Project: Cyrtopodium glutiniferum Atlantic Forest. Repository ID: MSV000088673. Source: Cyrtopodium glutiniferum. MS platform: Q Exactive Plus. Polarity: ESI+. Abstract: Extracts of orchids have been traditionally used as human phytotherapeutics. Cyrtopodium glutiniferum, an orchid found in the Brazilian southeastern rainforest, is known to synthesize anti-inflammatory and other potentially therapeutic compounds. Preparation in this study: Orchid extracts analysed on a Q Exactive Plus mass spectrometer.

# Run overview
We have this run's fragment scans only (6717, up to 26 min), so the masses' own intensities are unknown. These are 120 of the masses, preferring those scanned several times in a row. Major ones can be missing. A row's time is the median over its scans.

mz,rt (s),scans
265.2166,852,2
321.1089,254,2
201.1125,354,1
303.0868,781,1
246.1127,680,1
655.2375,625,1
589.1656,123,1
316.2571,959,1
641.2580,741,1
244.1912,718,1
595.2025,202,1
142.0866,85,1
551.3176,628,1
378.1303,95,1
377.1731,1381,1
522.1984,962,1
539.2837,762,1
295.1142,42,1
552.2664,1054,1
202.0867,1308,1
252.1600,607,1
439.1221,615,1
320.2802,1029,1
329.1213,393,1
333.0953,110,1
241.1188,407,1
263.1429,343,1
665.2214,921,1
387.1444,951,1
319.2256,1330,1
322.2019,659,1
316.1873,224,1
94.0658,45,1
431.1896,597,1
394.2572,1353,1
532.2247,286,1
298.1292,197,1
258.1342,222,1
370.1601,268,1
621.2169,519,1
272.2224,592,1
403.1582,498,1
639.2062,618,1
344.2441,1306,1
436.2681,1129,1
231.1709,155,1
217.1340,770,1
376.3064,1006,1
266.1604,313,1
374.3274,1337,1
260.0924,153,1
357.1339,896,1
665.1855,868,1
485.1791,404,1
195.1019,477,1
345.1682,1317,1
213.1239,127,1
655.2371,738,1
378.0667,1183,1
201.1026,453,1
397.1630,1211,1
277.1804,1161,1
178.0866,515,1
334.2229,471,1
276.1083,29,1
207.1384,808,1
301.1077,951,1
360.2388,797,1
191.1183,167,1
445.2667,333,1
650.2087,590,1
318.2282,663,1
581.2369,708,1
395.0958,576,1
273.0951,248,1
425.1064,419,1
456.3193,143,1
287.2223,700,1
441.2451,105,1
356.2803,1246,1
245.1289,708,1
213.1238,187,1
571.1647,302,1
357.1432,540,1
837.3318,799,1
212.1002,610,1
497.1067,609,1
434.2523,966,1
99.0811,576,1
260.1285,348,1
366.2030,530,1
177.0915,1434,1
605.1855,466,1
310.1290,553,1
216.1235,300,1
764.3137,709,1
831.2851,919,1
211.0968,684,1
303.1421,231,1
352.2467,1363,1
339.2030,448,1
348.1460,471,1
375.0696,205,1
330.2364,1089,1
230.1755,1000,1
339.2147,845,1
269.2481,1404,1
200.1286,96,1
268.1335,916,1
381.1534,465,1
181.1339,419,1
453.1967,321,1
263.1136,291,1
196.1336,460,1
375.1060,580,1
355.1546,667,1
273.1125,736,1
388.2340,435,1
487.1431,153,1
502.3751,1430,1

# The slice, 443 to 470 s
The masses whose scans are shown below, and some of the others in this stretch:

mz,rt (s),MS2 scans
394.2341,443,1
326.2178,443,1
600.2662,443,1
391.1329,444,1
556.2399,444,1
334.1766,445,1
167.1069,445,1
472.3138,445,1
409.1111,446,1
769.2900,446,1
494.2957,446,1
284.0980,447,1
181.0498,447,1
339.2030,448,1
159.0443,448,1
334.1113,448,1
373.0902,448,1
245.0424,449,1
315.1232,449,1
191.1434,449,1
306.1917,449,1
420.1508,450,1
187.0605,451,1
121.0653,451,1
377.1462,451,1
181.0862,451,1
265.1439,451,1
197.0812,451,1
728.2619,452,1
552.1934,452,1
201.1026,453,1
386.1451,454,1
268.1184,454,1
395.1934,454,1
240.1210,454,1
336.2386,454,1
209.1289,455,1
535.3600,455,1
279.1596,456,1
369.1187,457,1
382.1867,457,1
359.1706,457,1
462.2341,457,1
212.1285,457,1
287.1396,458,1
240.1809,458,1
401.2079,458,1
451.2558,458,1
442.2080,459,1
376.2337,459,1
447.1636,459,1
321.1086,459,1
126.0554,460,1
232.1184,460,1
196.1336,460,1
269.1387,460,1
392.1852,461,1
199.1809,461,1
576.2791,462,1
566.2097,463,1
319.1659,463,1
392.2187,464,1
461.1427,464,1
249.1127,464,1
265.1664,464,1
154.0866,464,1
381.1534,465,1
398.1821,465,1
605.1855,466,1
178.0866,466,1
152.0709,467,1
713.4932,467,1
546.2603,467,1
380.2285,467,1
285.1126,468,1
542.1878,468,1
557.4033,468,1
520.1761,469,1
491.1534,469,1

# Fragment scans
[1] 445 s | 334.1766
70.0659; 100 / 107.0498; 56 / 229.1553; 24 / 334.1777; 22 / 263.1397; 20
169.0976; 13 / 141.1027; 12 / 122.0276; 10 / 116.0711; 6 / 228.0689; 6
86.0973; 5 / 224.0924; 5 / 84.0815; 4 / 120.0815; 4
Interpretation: Ion C17H24N3O4+, likely [M+H]+ of C17H23N3O4; structure open. Confidence 0.97.
Peak assignments:
334.1777 C17H24N3O4+ precursor
263.1397 C14H19N2O3+ (loss of C3H5NO)
229.1553 C11H21N2O3+ (loss of C6H3NO)
224.0924 C11H14NO4+ (loss of C6H10N2)
169.0976 C8H13N2O2+ (loss of C9H11NO2)
141.1027 C7H13N2O+ (loss of C10H11NO3)
116.0711 C5H10NO2+
107.0498 C7H7O+
86.0973 C5H12N+
70.0659 C4H8N+

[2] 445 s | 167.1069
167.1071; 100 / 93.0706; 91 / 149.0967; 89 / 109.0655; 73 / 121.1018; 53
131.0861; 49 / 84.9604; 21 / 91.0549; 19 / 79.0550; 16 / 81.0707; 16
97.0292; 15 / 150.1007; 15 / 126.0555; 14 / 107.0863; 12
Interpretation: The ion is C10H15O2+. Confidence 1.00.
Peak assignments:
167.1071 C10H15O2+ precursor
149.0967 C10H13O+ (loss of H2O)
131.0861 C10H11+ (loss of 2 H2O)
121.1018 C9H13+ (loss of CH2O2)
109.0655 C7H9O+ (loss of C3H6O)
107.0863 C8H11+ (loss of C2H4O2)
97.0292 C5H5O2+ (loss of C5H10)
93.0706 C7H9+ (loss of C3H6O2)
91.0549 C7H7+ (loss of C3H8O2)
81.0707 C6H9+ (loss of C4H6O2)
79.0550 C6H7+ (loss of C4H8O2)

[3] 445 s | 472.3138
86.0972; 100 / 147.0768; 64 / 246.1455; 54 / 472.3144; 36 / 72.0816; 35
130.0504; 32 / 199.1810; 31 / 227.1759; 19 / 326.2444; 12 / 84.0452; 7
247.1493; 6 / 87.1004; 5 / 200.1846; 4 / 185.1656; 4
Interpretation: Ion C22H42N5O6+, likely [M+H]+ of C22H41N5O6; structure open. Confidence 0.99.
Peak assignments:
472.3144 C22H42N5O6+ precursor
246.1455 C10H20N3O4+
227.1759 C12H23N2O2+
199.1810 C11H23N2O+
147.0768 C5H11N2O3+
130.0504 C5H8NO3+
86.0972 C5H12N+
84.0452 C4H6NO+
72.0816 C4H10N+

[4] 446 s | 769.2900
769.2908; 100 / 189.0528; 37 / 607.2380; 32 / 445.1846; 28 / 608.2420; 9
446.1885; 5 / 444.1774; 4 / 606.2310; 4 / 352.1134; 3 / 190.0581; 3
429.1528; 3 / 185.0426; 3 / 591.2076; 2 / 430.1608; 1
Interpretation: Ion C34H50NaO18+, likely [M+Na]+ of C34H50O18; structure open. Confidence 0.97. Likely class: Lignan glycosides.
Peak assignments:
769.2908 C34H50NaO18+ precursor
607.2380 C28H40NaO13+ (loss of C6H10O5)
591.2076 C27H36NaO13+ (loss of C7H14O5)
445.1846 C22H30NaO8+
444.1774 C22H29NaO8+•
189.0528 C9H10NaO3+
185.0426 C6H10NaO5+
Ranked candidates for C34H50O18 [M+Na]+:
COc1cc(CC(CO)C(CO)Cc2cc(OC)c(OC3OC(CO)C(O)C(O)C3O)c(OC)c2)cc(OC)c1OC1OC(CO)C(O)C(O)C1O (in silico) (0.22)
not listed (0.78)

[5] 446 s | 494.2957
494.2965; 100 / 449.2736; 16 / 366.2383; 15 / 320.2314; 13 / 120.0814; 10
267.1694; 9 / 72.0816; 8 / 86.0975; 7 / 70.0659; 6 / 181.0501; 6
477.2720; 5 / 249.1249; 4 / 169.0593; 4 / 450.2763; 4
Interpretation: Elutes with scan 3, and together they fit one molecule, C22H41N5O6, as [M+H]+ there and [M+Na]+ here. That would make the ion C22H41N5NaO6+.
Peak assignments:
494.2965 C22H41N5NaO6+ precursor
477.2720 C22H38N4NaO6+ (loss of NH3)
366.2383 C17H33N3NaO4+ (loss of C5H8N2O2)
320.2314 C13H30N5O4+ (loss of C9H11NaO2)
267.1694 C12H24N2NaO3+
249.1249 C13H17N2O3+
169.0593 C5H10N2NaO3+
120.0814 C8H10N+
86.0975 C5H12N+
72.0816 C4H10N+
70.0659 C4H8N+

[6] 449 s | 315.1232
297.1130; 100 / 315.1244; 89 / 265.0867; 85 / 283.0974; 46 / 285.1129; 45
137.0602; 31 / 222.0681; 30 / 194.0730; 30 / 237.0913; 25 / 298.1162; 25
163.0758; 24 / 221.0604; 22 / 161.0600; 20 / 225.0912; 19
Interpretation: The ion is C18H19O5+. Confidence 1.00.
Peak assignments:
315.1244 C18H19O5+ precursor
297.1130 C18H17O4+ (loss of H2O)
285.1129 C17H17O4+ (loss of CH2O)
283.0974 C17H15O4+ (loss of CH4O)
265.0867 C17H13O3+
222.0681 C15H10O2+•
221.0604 C15H9O2+
194.0730 C14H10O+•
163.0758 C10H11O2+ (loss of C8H8O3)
161.0600 C10H9O2+ (loss of C8H10O3)
137.0602 C8H9O2+ (loss of C10H10O3)

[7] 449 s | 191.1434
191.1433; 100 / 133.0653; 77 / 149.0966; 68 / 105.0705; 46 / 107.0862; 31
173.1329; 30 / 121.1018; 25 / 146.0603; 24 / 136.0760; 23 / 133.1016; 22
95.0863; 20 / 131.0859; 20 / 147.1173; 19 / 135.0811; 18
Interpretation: The ion is C13H19O+. Confidence 1.00.
Peak assignments:
191.1433 C13H19O+ precursor
173.1329 C13H17+ (loss of H2O)
149.0966 C10H13O+ (loss of C3H6)
147.1173 C11H15+ (loss of C2H4O)
135.0811 C9H11O+ (loss of C4H8)
133.1016 C10H13+ (loss of C3H6O)
133.0653 C9H9O+ (loss of C4H10)
131.0859 C10H11+ (loss of C3H8O)
121.1018 C9H13+ (loss of C4H6O)
107.0862 C8H11+ (loss of C5H8O)
105.0705 C8H9+ (loss of C5H10O)
95.0863 C7H11+ (loss of C6H8O)

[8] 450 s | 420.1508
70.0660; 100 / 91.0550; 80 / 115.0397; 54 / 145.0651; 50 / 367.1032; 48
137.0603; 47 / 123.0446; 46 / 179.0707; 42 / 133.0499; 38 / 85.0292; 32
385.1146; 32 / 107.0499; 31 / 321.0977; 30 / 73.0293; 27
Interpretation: The ion is C17H26NO11+. Confidence 0.94.
Peak assignments:
385.1146 C17H21O10+ (loss of H2O + NH3)
179.0707 C10H11O3+
145.0651 C10H9O+
137.0603 C8H9O2+
133.0499 C5H9O4+
123.0446 C7H7O2+
115.0397 C5H7O3+
107.0499 C7H7O+
91.0550 C7H7+
85.0292 C4H5O2+
73.0293 C3H5O2+

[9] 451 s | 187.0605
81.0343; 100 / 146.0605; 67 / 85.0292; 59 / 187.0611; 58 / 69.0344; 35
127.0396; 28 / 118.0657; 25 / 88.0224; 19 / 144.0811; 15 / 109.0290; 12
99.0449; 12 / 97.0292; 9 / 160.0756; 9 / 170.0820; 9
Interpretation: The ion is C8H11O5+. Possibly formed in the source. Confidence 1.00.
Peak assignments:
187.0611 C8H11O5+ precursor
127.0396 C6H7O3+ (loss of C2H4O2)
109.0290 C6H5O2+ (loss of C2H6O3)
99.0449 C5H7O2+ (loss of C3H4O3)
97.0292 C5H5O2+ (loss of C3H6O3)
85.0292 C4H5O2+ (loss of C4H6O3)
81.0343 C5H5O+ (loss of C3H6O4)
69.0344 C4H5O+ (loss of C4H6O4)

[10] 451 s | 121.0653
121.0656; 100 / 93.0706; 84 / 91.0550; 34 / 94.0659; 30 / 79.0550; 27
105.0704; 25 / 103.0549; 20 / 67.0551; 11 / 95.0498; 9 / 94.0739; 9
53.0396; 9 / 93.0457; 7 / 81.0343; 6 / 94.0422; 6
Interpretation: The ion is C8H9O+. Possibly formed in the source. Confidence 1.00.
Peak assignments:
121.0656 C8H9O+ precursor
103.0549 C8H7+ (loss of H2O)
95.0498 C6H7O+ (loss of C2H2)
93.0706 C7H9+ (loss of CO)
91.0550 C7H7+ (loss of CH2O)
81.0343 C5H5O+ (loss of C3H4)
79.0550 C6H7+ (loss of C2H2O)
67.0551 C5H7+ (loss of C3H2O)
53.0396 C4H5+ (loss of C4H4O)

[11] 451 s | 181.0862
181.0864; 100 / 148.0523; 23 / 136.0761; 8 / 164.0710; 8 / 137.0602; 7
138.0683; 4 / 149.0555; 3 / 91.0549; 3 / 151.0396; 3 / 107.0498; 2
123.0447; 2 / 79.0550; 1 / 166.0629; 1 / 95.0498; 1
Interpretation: The ion is C10H13O3+. Confidence 1.00.
Peak assignments:
181.0864 C10H13O3+ precursor
151.0396 C8H7O3+ (loss of C2H6)
148.0523 C9H8O2+•
138.0683 C8H10O2+•
137.0602 C8H9O2+ (loss of C2H4O)
123.0447 C7H7O2+ (loss of C3H6O)
107.0498 C7H7O+ (loss of C3H6O2)
95.0498 C6H7O+ (loss of C4H6O2)
91.0549 C7H7+ (loss of C3H6O3)
79.0550 C6H7+ (loss of C4H6O3)
Ranked candidates for C10H14O4 [M+H-H2O]+:
3,4,5-Trimethoxybenzyl alcohol, COc1cc(CO)cc(OC)c1OC (0.26)
not listed (0.74)

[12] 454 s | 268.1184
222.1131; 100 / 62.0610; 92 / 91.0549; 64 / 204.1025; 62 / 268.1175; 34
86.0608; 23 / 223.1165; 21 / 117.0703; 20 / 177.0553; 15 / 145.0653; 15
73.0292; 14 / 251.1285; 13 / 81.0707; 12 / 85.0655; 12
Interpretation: Ion C13H18NO5+, likely [M+H]+ of C13H17NO5; structure open. Confidence 0.97.
Peak assignments:
268.1175 C13H18NO5+ precursor
222.1131 C12H16NO3+ (loss of CH2O2)
204.1025 C12H14NO2+ (loss of CH2O2 + H2O)
177.0553 C10H9O3+ (loss of C3H9NO2)
145.0653 C10H9O+ (loss of C3H9NO4)
117.0703 C9H9+ (loss of C4H9NO5)
91.0549 C7H7+ (loss of C6H11NO5)
86.0608 C4H8NO+ (loss of C9H10O4)
85.0655 C5H9O+ (loss of C8H9NO4)
81.0707 C6H9+ (loss of C7H9NO5)
73.0292 C3H5O2+ (loss of C10H13NO3)
62.0610 C2H8NO+

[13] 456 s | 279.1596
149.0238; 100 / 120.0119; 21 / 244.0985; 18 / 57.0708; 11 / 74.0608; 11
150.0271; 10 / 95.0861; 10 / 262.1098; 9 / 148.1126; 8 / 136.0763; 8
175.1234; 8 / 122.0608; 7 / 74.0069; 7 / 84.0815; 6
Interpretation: Ion C16H23O4+, likely [M+H]+ of C16H22O4; structure open. Confidence 0.90. Likely class: Benzene and substituted derivatives.
Peak assignments:
149.0238 C8H5O3+ (loss of C8H18O)
95.0861 C7H11+ (loss of C9H12O4)
57.0708 C4H9+
Ranked candidates for C16H22O4 [M+H]+:
Octyl hydrogen phthalate, CCCCCCCCOC(=O)c1ccccc1C(=O)O (0.07)
Dibutyl phthalate, CCCCOC(=O)c1ccccc1C(=O)OCCCC (0.06)
Diisobutyl phthalate, CC(C)COC(=O)c1ccccc1C(=O)OCC(C)C (0.03)
2-Methyl butyl propyl phthalate, CCCOC(=O)c1ccccc1C(=O)OCC(C)CC (0.03)
not listed (0.81)

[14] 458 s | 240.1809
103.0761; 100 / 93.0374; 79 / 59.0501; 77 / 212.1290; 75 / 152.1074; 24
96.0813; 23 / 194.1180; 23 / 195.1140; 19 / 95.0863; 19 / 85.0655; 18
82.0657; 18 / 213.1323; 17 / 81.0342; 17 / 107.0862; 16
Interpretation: The ion is C10H26NO5+. Confidence 0.99. Likely class: Organooxygen compounds.
Peak assignments:
152.1074 C9H14NO+
107.0862 C8H11+
103.0761 C5H11O2+
95.0863 C7H11+
85.0655 C5H9O+
81.0342 C5H5O+
59.0501 C3H7O+

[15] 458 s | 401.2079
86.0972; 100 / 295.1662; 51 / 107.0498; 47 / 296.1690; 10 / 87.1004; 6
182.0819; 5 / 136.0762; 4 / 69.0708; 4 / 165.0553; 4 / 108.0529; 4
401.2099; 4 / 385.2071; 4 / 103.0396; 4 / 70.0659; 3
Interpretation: Ion C22H29N2O5+, likely [M+H]+ of C22H28N2O5; structure open. Confidence 0.94. Likely class: Carboxylic acids and derivatives.
Peak assignments:
401.2099 C22H29N2O5+ precursor
295.1662 C15H23N2O4+ (loss of C7H6O)
182.0819 C9H12NO3+
136.0762 C8H10NO+
107.0498 C7H7O+
86.0972 C5H12N+
69.0708 C5H9+

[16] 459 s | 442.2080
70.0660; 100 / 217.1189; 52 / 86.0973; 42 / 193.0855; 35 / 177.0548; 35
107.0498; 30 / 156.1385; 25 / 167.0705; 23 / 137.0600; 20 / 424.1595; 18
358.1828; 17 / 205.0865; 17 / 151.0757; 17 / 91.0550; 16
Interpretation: Best ion formula, uncertain: C21H32NO9+. This scan alone may not settle the call. Confidence 0.82.
Peak assignments:
205.0865 C12H13O3+
177.0548 C10H9O3+
167.0705 C9H11O3+
156.1385 C9H18NO+
151.0757 C9H11O2+
137.0600 C8H9O2+
107.0498 C7H7O+
91.0550 C7H7+

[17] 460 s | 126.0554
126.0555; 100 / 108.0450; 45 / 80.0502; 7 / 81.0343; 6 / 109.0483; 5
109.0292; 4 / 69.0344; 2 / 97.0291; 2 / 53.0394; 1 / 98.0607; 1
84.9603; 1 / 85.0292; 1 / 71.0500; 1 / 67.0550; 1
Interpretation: The ion is C6H8NO2+. Confidence 1.00.
Peak assignments:
126.0555 C6H8NO2+ precursor
109.0292 C6H5O2+ (loss of NH3)
108.0450 C6H6NO+ (loss of H2O)
81.0343 C5H5O+ (loss of CH3NO)
80.0502 C5H6N+ (loss of CH2O2)
69.0344 C4H5O+ (loss of C2H3NO)

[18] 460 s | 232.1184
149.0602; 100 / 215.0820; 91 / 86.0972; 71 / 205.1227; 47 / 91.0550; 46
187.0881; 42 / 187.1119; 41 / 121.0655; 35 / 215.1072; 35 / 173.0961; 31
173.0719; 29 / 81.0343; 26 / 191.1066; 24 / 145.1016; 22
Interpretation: Ion C10H18NO5+, likely [M+H]+ of C10H17NO5; structure open. Confidence 0.99.
Peak assignments:
149.0602 C9H9O2+
121.0655 C8H9O+
91.0550 C7H7+
86.0972 C5H12N+ (loss of C5H6O5)
81.0343 C5H5O+ (loss of C5H13NO4)

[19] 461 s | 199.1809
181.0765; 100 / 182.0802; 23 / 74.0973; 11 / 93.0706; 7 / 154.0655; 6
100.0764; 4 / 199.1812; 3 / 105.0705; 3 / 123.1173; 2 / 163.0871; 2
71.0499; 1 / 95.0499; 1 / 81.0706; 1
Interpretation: Ion C11H23N2O+, likely [M+H]+ of C11H22N2O; structure open. Some main peaks are unassigned, so the spectrum may be mixed.

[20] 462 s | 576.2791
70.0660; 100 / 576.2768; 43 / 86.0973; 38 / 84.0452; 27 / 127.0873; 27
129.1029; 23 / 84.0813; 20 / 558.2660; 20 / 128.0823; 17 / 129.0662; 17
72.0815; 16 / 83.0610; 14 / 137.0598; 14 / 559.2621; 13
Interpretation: Candidate ion formulas, none certain: C26H38N7O8+ 0.26. Fragments with one fitting formula: 129.1029 C6H13N2O+, 129.0662 C5H9N2O2+, 128.0823 C5H10N3O+, 127.0873 C6H11N2O+, 86.0973 C5H12N+, 84.0813 C5H10N+, 84.0452 C4H6NO+, 83.0610 C4H7N2+, 72.0815 C4H10N+, 70.0660 C4H8N+. Possible markers: 86.0973 (leucine or isoleucine immonium), 84.0813 (lysine or pipecolate immonium), 84.0452 (glutamate or glutamine fragment).

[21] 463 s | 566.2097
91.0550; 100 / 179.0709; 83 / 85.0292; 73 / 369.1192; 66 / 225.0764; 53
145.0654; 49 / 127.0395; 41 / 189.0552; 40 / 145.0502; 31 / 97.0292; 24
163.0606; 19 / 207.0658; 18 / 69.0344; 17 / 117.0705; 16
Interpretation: Ion C23H36NO15+, likely [M+NH4]+ of C23H32O15; structure open. Confidence 0.99.
Peak assignments:
369.1192 C17H21O9+ (loss of C6H15NO6)
225.0764 C11H13O5+
207.0658 C11H11O4+
189.0552 C11H9O3+
179.0709 C10H11O3+
163.0606 C6H11O5+
145.0654 C10H9O+
145.0502 C6H9O4+
127.0395 C6H7O3+
117.0705 C9H9+
97.0292 C5H5O2+
91.0550 C7H7+
85.0292 C4H5O2+
69.0344 C4H5O+

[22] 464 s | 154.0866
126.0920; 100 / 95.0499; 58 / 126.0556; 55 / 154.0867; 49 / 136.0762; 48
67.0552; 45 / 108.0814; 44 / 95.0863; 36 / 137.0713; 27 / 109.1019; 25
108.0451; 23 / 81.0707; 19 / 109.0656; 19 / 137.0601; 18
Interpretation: The ion is C8H12NO2+. Confidence 0.95.
Peak assignments:
154.0867 C8H12NO2+ precursor
137.0601 C8H9O2+ (loss of NH3)
136.0762 C8H10NO+ (loss of H2O)
126.0920 C7H12NO+ (loss of CO)
126.0556 C6H8NO2+ (loss of C2H4)
109.0656 C7H9O+ (loss of CH3NO)
108.0814 C7H10N+ (loss of CH2O2)
108.0451 C6H6NO+ (loss of C2H6O)
95.0863 C7H11+ (loss of CHNO2)
95.0499 C6H7O+ (loss of C2H5NO)
81.0707 C6H9+ (loss of C2H3NO2)
67.0552 C5H7+ (loss of C3H5NO2)

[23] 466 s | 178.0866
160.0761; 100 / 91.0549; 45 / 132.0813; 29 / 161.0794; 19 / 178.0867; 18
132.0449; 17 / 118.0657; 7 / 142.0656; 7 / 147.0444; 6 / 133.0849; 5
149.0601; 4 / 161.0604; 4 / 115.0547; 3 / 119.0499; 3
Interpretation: Ion C10H12NO2+, likely [M+H]+ of C10H11NO2; structure open. Confidence 0.84.
Peak assignments:
178.0867 C10H12NO2+ precursor
160.0761 C10H10NO+ (loss of H2O)
147.0444 C9H7O2+ (loss of CH5N)
142.0656 C10H8N+ (loss of 2 H2O)
132.0813 C9H10N+ (loss of CH2O2)
132.0449 C8H6NO+ (loss of C2H6O)
118.0657 C8H8N+ (loss of C2H4O2)
91.0549 C7H7+ (loss of C3H5NO2)
Ranked candidates for C10H11NO2 [M+H]+:
N-methyl-2-oxo-3-phenylpropanamide, CNC(=O)C(=O)Cc1ccccc1 (0.08)
2-(1H-indol-3-yl)ethane-1,1-diol, OC(O)Cc1c[nH]c2ccccc12 (0.07)
not listed (0.85)

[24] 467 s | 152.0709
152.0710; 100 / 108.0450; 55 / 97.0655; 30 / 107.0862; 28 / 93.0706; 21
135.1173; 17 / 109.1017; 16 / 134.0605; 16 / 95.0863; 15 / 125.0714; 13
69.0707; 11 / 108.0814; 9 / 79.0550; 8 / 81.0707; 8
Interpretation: The ion is C8H10NO2+. Confidence 0.99.
Peak assignments:
152.0710 C8H10NO2+ precursor
134.0605 C8H8NO+ (loss of H2O)
108.0814 C7H10N+ (loss of CO2)
108.0450 C6H6NO+ (loss of C2H4O)
97.0655 C6H9O+ (loss of C2HNO)
93.0706 C7H9+ (loss of CHNO2)
81.0707 C6H9+ (loss of C2HNO2)
79.0550 C6H7+ (loss of C2H3NO2)
69.0707 C5H9+ (loss of C3HNO2)

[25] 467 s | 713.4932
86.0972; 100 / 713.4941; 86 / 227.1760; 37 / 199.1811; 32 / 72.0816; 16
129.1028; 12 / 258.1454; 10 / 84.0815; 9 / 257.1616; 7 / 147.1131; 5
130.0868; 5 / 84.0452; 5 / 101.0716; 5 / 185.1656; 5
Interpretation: The ion is C34H65N8O8+. Confidence 0.99. Likely class: Carboxylic acids and derivatives.
Peak assignments:
713.4941 C34H65N8O8+ precursor
257.1616 C11H21N4O3+
227.1760 C12H23N2O2+
199.1811 C11H23N2O+
185.1656 C10H21N2O+
147.1131 C6H15N2O2+
130.0868 C6H12NO2+
129.1028 C6H13N2O+
101.0716 C4H9N2O+
86.0972 C5H12N+
84.0815 C5H10N+
84.0452 C4H6NO+
72.0816 C4H10N+

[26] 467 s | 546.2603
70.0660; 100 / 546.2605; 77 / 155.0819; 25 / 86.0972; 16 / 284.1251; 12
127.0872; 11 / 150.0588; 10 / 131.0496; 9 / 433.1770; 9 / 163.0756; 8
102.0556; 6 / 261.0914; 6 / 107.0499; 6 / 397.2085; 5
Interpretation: Ion C23H40N5O8S+, likely [M+H]+ of C23H39N5O8S; structure open. Confidence 0.99. Likely class: Polypeptides.
Peak assignments:
546.2605 C23H40N5O8S+ precursor
433.1770 C17H29N4O7S+ (loss of C6H11NO)
397.2085 C22H29N4OS+
284.1251 C12H18N3O5+
261.0914 C10H17N2O4S+
163.0756 C10H11O2+
155.0819 C7H11N2O2+
150.0588 C5H12NO2S+
131.0496 C9H7O+
127.0872 C6H11N2O+
107.0499 C7H7O+
102.0556 C4H8NO2+
86.0972 C5H12N+
70.0660 C4H8N+

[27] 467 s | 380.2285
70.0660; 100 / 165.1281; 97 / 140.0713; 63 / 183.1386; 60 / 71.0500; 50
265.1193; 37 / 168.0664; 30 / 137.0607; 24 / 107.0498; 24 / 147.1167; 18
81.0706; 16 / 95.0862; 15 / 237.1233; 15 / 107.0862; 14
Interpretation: The ion is C17H34NO8+. Confidence 0.97.
Peak assignments:
183.1386 C11H19O2+ (loss of C6H15NO6)
168.0664 C8H10NO3+
165.1281 C11H17O+
147.1167 C11H15+
137.0607 C8H9O2+
107.0862 C8H11+
107.0498 C7H7O+
95.0862 C7H11+
81.0706 C6H9+
71.0500 C4H7O+

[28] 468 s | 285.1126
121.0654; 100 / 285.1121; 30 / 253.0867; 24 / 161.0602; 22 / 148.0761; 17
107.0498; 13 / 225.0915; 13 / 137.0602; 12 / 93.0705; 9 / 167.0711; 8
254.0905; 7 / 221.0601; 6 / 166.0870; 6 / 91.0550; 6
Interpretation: Ion C17H17O4+, likely [M+H]+ of C17H16O4; structure open. Confidence 0.78.
Peak assignments:
285.1121 C17H17O4+ precursor
253.0867 C16H13O3+ (loss of CH4O)
225.0915 C15H13O2+ (loss of C2H4O2)
221.0601 C15H9O2+
167.0711 C9H11O3+ (loss of C8H6O)
161.0602 C10H9O2+ (loss of C7H8O2)
137.0602 C8H9O2+ (loss of C9H8O2)
121.0654 C8H9O+ (loss of C9H8O3)
107.0498 C7H7O+ (loss of C10H10O3)
93.0705 C7H9+ (loss of C10H8O4)
91.0550 C7H7+ (loss of C10H10O4)

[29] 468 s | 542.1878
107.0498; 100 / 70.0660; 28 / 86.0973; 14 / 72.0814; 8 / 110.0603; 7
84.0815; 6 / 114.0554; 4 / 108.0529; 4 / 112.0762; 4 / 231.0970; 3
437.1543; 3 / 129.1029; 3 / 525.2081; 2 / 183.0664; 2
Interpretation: Best ion formula, uncertain: C24H32NO13+. Confidence 0.73.
Peak assignments:
110.0603 C6H8NO+
107.0498 C7H7O+
86.0973 C5H12N+
84.0815 C5H10N+
72.0814 C4H10N+
70.0660 C4H8N+

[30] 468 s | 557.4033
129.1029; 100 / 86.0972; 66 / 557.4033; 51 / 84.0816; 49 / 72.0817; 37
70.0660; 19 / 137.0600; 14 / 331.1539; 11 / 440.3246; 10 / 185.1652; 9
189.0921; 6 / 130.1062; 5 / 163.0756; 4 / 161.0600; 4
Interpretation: Ion C27H53N6O6+, likely [M+H]+ of C27H52N6O6; structure open. Confidence 0.99.
Peak assignments:
557.4033 C27H53N6O6+ precursor
440.3246 C22H42N5O4+ (loss of C5H11NO2)
189.0921 C12H13O2+
185.1652 C10H21N2O+
163.0756 C10H11O2+
161.0600 C10H9O2+
137.0600 C8H9O2+
129.1029 C6H13N2O+
86.0972 C5H12N+
84.0816 C5H10N+
72.0817 C4H10N+
70.0660 C4H8N+

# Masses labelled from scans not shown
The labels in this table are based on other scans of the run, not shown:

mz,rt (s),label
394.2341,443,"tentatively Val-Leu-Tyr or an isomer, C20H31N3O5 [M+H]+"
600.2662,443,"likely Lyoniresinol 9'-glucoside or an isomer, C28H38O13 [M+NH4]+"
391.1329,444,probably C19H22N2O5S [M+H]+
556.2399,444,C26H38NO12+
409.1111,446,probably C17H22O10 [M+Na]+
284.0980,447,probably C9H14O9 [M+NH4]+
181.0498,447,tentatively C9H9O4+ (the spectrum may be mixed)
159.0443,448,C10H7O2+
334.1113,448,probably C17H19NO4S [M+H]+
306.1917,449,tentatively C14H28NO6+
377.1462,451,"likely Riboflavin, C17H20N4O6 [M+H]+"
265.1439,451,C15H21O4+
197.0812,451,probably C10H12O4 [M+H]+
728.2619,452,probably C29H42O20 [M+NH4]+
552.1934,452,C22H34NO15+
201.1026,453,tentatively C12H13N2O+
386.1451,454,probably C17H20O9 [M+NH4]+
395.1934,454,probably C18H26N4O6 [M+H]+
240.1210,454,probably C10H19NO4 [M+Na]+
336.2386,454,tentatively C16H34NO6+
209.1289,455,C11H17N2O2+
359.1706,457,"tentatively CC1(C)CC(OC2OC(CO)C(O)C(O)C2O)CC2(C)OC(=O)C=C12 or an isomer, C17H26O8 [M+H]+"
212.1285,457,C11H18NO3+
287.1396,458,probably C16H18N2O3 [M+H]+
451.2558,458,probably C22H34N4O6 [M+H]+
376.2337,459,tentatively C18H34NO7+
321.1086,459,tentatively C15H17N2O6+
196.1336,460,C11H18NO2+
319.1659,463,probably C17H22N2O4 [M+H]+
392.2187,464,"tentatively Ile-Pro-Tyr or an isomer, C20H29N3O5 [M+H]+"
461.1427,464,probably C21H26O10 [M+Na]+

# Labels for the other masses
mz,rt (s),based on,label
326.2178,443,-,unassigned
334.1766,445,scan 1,probably C17H23N3O4 [M+H]+
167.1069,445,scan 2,C10H15O2+
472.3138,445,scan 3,probably C22H41N5O6 [M+H]+
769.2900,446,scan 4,probably C34H50O18 [M+Na]+
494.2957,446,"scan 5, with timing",probably [M+Na]+ of the molecule that gives 472.3138 (C22H41N5O6)
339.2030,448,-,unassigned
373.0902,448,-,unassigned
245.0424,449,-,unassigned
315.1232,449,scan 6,C18H19O5+
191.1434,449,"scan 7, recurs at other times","C13H19O+ (perhaps background, or a peak's tail)"
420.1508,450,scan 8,C17H26NO11+
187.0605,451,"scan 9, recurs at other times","C8H11O5+ (perhaps background, or a peak's tail)"
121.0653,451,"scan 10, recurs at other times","C8H9O+ (perhaps background, or a peak's tail)"
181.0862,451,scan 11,C10H13O3+
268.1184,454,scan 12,probably C13H17NO5 [M+H]+
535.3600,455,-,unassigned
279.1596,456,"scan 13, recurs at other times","probably C16H22O4 [M+H]+ (perhaps background, or a peak's tail)"
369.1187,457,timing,probably [M+H]+ of the molecule that gives 386.1451 (C17H20O9)
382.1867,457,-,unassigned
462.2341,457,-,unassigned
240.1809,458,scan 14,C10H26NO5+
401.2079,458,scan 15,probably C22H28N2O5 [M+H]+
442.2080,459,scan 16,tentatively C21H32NO9+
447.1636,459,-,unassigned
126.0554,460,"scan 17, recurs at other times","C6H8NO2+ (perhaps background, or a peak's tail)"
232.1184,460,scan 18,probably C10H17NO5 [M+H]+
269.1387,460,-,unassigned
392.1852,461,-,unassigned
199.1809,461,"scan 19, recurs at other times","probably C11H22N2O [M+H]+ (the spectrum may be mixed) (perhaps background, or a peak's tail)"
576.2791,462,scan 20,unassigned
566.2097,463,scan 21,probably C23H32O15 [M+NH4]+
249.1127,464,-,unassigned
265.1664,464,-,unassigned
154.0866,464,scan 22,C8H12NO2+
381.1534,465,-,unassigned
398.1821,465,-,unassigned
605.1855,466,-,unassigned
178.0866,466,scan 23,probably C10H11NO2 [M+H]+
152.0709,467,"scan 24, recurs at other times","C8H10NO2+ (perhaps background, or a peak's tail)"
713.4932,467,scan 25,C34H65N8O8+
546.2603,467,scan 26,probably C23H39N5O8S [M+H]+
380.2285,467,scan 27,C17H34NO8+
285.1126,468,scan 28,probably C17H16O4 [M+H]+
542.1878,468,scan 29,tentatively C24H32NO13+
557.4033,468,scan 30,probably C27H52N6O6 [M+H]+
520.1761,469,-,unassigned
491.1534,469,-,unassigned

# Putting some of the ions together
- At 445 s, 2 masses probably come from one molecule, C22H41N5O6: 472.3138 [M+H]+ and 494.2957 [M+Na]+.
- At 454 s, 2 masses probably come from one molecule, C17H20O9: 386.1451 [M+NH4]+ and 369.1187 [M+H]+.